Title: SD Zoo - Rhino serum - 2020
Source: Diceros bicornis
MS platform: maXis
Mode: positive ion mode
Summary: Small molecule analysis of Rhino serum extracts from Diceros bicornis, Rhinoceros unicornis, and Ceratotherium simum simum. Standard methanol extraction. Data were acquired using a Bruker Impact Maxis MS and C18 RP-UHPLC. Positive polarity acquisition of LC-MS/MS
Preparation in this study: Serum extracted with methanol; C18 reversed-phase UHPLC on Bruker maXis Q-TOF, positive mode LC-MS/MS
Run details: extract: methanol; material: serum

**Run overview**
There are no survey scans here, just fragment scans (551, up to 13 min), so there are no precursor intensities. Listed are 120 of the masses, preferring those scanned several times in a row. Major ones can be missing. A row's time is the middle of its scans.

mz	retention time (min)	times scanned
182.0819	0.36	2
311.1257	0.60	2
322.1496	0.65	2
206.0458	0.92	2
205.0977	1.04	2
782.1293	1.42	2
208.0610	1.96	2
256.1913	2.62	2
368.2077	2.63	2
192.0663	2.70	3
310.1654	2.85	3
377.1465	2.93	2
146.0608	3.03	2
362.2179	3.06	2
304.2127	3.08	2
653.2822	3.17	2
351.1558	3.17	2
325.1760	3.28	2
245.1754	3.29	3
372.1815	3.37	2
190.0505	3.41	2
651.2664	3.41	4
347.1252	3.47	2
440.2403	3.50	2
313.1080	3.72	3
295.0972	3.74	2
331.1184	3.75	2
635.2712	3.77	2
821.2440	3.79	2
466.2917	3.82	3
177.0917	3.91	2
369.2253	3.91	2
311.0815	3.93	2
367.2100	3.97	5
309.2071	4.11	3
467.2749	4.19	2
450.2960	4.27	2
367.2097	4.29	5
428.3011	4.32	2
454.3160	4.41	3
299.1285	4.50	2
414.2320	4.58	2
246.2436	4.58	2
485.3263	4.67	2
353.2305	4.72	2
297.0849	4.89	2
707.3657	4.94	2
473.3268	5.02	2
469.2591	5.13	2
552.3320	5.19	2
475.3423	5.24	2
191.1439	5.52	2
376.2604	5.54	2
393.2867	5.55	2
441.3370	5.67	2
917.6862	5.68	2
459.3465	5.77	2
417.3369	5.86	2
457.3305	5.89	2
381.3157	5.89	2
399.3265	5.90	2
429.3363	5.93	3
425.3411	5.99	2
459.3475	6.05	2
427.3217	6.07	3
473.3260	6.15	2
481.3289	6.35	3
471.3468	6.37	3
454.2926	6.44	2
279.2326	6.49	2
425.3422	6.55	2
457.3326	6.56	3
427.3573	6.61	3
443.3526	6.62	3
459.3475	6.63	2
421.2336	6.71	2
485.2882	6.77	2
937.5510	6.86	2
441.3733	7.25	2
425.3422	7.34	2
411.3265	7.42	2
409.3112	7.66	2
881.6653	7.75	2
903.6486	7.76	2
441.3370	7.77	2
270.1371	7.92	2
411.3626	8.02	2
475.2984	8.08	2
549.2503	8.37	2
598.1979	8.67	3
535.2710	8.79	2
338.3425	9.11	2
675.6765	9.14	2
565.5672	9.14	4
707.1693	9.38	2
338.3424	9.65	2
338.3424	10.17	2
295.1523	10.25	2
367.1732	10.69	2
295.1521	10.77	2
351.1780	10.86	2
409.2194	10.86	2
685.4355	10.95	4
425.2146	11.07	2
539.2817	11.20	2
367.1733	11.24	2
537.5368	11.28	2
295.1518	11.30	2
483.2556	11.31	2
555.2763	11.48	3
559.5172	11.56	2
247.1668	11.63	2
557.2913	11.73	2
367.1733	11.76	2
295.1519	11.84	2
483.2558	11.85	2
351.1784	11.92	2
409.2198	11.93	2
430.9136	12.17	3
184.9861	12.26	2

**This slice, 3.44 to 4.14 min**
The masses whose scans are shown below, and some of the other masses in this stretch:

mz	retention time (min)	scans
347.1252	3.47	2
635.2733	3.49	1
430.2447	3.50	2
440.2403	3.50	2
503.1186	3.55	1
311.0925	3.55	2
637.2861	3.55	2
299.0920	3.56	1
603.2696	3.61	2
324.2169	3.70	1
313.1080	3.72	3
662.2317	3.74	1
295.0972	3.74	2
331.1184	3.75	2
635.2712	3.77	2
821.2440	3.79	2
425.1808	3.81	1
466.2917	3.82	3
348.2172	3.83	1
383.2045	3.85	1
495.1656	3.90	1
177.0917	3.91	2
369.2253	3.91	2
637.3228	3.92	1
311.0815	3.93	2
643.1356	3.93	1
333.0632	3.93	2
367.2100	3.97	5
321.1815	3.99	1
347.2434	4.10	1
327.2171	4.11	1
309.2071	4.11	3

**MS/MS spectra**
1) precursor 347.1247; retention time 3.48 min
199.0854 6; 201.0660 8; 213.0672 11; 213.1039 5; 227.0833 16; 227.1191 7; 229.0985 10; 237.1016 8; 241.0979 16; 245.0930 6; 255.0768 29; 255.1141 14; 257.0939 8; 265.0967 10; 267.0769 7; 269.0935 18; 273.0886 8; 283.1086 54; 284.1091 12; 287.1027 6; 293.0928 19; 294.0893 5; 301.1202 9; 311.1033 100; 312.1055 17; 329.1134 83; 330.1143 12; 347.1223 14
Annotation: Likely formula C17H18N2O6 ([M+H]+, ion C17H19N2O6+).
Structure candidates for C17H18N2O6 [M+H]+, most likely first: O=Cc1cc(CCC(=O)O)c(Cc2[nH]c(C=O)cc2CCC(=O)O)[nH]1, p=20%; none of these, p=80%

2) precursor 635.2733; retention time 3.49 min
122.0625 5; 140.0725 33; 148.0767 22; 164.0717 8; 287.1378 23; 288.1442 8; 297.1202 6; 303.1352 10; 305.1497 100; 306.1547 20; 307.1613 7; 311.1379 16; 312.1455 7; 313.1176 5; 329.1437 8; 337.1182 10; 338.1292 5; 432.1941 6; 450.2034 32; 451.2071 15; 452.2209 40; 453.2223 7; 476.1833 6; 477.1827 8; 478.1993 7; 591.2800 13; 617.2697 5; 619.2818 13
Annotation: Peaks explained: 452.2209 C25H30N3O5+, 450.2034 C25H28N3O5+, 311.1379 C13H19N4O5+, 303.1352 C16H19N2O4+, 148.0767 C9H10NO+, 140.0725 C7H10NO2+. Likely formula C33H38N4O9 ([M+H]+, ion C33H39N4O9+).

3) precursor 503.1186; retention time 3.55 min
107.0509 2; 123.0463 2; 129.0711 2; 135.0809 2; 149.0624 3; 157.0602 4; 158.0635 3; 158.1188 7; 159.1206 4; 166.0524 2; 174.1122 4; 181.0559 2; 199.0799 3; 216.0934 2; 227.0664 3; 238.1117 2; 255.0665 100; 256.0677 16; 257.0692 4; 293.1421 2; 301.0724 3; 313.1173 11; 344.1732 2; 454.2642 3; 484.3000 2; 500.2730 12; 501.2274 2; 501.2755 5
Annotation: Likely formula C24H22O12 ([M+H]+, ion C24H23O12+).
Structure candidates for C24H22O12 [M+H]+, most likely first: Malonyldaidzin, O=C(O)CC(=O)OCC1OC(Oc2ccc3c(=O)c(-c4ccc(O)cc4)coc3c2)C(O)C(O)C1O, p=15%; O=C(O)CC(=O)OC1C(Oc2ccc3c(=O)c(-c4ccc(O)cc4)coc3c2)OC(CO)C(O)C1O, p=12%; O=C(O)CC(=O)OCC1OC(Oc2cc(O)c3c(=O)c(-c4ccccc4)coc3c2)C(O)C(O)C1O, p=6%; O=C(CC(=O)OC1OC(CO)C(O)C(O)C1O)Oc1ccc2c(=O)c(-c3ccc(O)cc3)coc2c1, p=4%; none of these, p=63%

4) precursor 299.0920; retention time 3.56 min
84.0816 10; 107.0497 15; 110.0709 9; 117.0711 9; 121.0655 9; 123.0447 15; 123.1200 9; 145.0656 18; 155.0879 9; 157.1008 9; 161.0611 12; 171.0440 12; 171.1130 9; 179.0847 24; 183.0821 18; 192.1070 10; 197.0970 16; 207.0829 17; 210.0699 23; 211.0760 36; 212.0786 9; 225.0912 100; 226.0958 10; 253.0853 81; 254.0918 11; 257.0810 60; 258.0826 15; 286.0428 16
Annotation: Composition C17H15O5+; not identified further. Another ion of the same compound would help confirm this.

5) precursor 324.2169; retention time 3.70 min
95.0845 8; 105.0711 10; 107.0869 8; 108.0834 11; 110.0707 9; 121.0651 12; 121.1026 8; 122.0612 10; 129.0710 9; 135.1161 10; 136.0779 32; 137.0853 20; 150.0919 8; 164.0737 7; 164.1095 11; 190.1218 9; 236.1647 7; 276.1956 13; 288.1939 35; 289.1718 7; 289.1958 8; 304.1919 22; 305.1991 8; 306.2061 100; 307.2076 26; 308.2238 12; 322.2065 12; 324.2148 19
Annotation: Ion formula probably C18H30NO4+.

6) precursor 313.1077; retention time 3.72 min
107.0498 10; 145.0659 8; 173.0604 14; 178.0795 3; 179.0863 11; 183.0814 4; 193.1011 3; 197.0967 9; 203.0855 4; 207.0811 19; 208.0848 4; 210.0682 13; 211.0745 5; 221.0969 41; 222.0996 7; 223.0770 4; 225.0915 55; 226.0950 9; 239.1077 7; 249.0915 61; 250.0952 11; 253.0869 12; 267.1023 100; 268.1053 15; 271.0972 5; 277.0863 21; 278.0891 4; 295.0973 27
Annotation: Likely formula C18H16O5 ([M+H]+, ion C18H17O5+).

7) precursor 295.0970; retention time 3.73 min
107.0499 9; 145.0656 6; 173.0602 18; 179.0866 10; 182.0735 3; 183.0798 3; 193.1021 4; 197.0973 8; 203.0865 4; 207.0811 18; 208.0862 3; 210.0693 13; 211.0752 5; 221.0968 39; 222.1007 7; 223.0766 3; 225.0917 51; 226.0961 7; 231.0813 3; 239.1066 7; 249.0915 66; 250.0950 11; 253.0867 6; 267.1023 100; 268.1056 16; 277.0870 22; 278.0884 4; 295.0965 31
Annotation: Elutes with scan 6, and together they fit one molecule, C18H16O5, as [M+H]+ there and [M+H-H2O]+ here. So this ion is probably C18H15O4+.

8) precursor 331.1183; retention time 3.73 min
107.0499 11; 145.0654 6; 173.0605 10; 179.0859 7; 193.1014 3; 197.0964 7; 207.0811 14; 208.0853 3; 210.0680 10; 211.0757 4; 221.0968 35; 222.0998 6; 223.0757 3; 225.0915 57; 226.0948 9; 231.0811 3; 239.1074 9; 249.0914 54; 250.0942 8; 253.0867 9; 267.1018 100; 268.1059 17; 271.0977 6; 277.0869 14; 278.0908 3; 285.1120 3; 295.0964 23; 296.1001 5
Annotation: Losses from the precursor: 3 H2O to 277.0869. Likely formula C18H18O6 ([M+H]+, ion C18H19O6+).

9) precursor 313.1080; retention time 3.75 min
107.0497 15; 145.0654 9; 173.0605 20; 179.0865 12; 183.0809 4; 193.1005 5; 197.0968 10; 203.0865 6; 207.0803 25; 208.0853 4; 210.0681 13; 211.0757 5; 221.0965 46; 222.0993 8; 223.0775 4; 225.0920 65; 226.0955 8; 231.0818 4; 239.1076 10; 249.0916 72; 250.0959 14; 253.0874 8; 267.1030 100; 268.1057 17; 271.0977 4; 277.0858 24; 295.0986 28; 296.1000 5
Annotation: Comes out with scan 8, and the two masses fit one molecule, C18H18O6, as [M+H]+ there and [M+H-H2O]+ here. So this ion is probably C18H17O5+.

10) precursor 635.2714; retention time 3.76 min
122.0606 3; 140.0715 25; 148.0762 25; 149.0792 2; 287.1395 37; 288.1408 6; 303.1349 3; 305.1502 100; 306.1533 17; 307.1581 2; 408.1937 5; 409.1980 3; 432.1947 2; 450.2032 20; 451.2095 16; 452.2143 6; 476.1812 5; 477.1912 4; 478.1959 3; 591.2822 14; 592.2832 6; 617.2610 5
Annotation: Likely formula C33H38N4O9 ([M+H]+, ion C33H39N4O9+).

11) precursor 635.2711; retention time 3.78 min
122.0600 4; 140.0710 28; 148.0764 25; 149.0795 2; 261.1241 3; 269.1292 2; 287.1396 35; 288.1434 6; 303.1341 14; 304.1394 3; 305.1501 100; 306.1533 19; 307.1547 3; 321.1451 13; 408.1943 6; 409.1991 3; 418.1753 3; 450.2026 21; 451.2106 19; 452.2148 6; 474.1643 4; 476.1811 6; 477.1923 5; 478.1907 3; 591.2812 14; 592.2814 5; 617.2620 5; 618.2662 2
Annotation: Likely formula C33H38N4O9 ([M+H]+, ion C33H39N4O9+).

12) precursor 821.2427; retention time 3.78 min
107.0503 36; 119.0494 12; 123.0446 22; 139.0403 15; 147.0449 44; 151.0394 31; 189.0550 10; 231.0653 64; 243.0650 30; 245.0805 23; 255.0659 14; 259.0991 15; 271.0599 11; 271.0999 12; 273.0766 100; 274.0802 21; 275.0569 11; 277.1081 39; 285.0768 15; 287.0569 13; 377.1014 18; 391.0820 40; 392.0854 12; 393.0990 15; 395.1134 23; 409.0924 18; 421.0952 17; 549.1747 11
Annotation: By mass alone: 139.0403 C7H7O3+, 107.0503 C7H7O+.

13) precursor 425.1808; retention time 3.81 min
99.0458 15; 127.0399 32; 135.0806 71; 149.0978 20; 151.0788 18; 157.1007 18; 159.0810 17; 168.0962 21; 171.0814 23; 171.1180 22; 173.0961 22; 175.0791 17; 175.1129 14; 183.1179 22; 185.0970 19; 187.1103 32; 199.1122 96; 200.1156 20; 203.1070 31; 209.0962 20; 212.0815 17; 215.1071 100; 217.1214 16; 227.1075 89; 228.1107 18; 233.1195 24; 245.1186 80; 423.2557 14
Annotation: Likely formula C21H28O9 ([M+H]+, ion C21H29O9+). Likely class: Prenol lipids.
Structure candidates for C21H28O9 [M+H]+, most likely first: CC(C=CC1(O)C(C)=CC(=O)CC1(C)COC(=O)CC(C)(O)CC(=O)O)=CC(=O)O, p=43%; CC(C=CC1(O)C(C)=CC(=O)CC1(C)CO)=CC(=O)OC(C)(CC(=O)O)CC(=O)O, p=10%; none of these, p=47%

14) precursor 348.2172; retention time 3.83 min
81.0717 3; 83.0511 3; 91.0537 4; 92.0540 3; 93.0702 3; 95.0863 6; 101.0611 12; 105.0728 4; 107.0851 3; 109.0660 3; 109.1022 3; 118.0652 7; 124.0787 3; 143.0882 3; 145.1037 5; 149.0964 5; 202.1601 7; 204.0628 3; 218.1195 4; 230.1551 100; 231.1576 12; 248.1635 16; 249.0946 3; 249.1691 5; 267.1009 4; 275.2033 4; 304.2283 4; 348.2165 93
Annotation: Formula candidates: C20H30NO4+ 0.67. Under C20H30NO4+: peaks explained: 230.1551 C15H20NO+, 101.0611 C5H9O2+. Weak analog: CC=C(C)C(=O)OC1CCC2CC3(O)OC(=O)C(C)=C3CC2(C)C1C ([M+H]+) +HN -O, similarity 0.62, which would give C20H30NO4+.

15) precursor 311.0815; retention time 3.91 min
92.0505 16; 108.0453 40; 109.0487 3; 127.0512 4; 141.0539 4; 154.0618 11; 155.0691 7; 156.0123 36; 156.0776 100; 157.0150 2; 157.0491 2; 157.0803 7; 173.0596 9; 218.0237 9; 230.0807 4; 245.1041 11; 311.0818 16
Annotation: Likely Sulfadimethoxine, COc1cc(NS(=O)(=O)c2ccc(N)cc2)nc(OC)n1 (C12H14N4O4S, [M+H]+).
Structure candidates for C12H14N4O4S [M+H]+, most likely first: Sulfadimethoxine, COc1cc(NS(=O)(=O)c2ccc(N)cc2)nc(OC)n1, p=79%; sulphamoprine, COc1cc(OC)nc(NS(=O)(=O)c2ccc(N)cc2)n1, p=9%; Sulfadoxine, COc1ncnc(NS(=O)(=O)c2ccc(N)cc2)c1OC, p=5%; none of these, p=7%

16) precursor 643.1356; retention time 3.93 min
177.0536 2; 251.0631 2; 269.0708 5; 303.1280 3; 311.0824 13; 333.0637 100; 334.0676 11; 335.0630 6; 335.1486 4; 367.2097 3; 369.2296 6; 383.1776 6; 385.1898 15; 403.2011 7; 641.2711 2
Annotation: Appears at about the same time as scan 15, and together they fit one molecule, C12H14N4O4S, as [M+H]+ there and [2M+Na]+ here. The ion is then C24H28N8NaO8S2+.

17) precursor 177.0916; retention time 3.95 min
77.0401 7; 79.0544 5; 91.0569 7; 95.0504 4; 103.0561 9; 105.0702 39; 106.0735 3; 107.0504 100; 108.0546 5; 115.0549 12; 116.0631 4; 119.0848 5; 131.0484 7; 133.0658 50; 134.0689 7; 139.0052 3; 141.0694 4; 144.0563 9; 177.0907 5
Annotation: Composition C11H13O2+; not identified further.

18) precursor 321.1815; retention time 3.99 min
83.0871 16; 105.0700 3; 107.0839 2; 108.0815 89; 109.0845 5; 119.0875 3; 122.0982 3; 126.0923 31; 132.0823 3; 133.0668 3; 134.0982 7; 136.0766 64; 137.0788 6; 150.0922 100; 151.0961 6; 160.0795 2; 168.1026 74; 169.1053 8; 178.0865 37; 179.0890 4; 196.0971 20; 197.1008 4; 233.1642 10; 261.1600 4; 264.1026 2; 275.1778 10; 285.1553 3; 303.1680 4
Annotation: Assigned product ions: 178.0865 C10H12NO2+, 168.1026 C9H14NO2+, 150.0922 C9H12NO+, 136.0766 C8H10NO+, 126.0923 C7H12NO+, 108.0815 C7H10N+. Likely formula C17H24N2O4 ([M+H]+, ion C17H25N2O4+).

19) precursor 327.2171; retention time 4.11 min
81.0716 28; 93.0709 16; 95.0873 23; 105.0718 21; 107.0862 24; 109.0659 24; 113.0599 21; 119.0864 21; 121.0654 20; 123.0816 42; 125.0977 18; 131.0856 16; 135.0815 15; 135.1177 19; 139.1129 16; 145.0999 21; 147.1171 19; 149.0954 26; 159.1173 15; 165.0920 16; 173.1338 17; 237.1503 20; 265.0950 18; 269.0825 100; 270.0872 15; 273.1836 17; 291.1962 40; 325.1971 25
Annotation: Losses from the precursor: 2 H2O to 291.1962. Ion formula probably C18H31O5+. Another ion of the same compound would help confirm this.

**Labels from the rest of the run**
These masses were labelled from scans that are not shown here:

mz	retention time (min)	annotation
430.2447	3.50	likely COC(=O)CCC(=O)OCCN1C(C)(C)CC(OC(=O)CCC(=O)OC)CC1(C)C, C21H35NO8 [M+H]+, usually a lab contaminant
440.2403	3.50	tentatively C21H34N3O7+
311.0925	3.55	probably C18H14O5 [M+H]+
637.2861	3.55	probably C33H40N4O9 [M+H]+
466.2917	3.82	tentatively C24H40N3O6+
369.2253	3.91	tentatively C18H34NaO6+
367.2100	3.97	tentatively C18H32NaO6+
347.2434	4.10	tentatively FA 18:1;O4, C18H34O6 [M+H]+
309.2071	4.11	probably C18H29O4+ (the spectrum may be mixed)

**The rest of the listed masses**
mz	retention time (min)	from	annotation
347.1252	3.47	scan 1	probably C17H18N2O6 [M+H]+
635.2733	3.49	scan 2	probably C33H38N4O9 [M+H]+
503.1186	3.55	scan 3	probably C24H22O12 [M+H]+
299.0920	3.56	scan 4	probably C17H15O5+
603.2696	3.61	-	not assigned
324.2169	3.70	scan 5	tentatively C18H30NO4+
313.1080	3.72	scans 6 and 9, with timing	probably [M+H-H2O]+ of the molecule that gives 331.1184 (C18H18O6)
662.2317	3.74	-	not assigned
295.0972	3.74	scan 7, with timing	probably [M+H-2H2O]+ of the molecule that gives 331.1184 (C18H18O6)
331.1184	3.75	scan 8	probably C18H18O6 [M+H]+
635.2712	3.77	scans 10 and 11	probably C33H38N4O9 [M+H]+
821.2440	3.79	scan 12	not assigned
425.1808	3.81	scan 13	probably C21H28O9 [M+H]+
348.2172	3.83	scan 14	not assigned
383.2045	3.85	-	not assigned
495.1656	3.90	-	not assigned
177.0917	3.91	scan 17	C11H13O2+
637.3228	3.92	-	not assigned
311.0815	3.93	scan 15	likely Sulfadimethoxine, C12H14N4O4S [M+H]+, often an added standard
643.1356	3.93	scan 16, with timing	probably [2M+Na]+ of the molecule that gives 311.0815 (likely Sulfadimethoxine), often an added standard
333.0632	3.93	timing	probably [M+Na]+ of the molecule that gives 311.0815 (likely Sulfadimethoxine), often an added standard
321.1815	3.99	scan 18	probably C17H24N2O4 [M+H]+
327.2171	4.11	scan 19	tentatively C18H31O5+

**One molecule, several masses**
- At 3.75 min, 3 masses probably come from one molecule, C18H18O6: 331.1184 [M+H]+, 313.1080 [M+H-H2O]+ and 295.0972 [M+H-2H2O]+.
- At 3.93 min, 3 masses probably come from one molecule, likely Sulfadimethoxine (C12H14N4O4S), often an added standard: 311.0815 [M+H]+, 333.0632 [M+Na]+ and 643.1356 [2M+Na]+.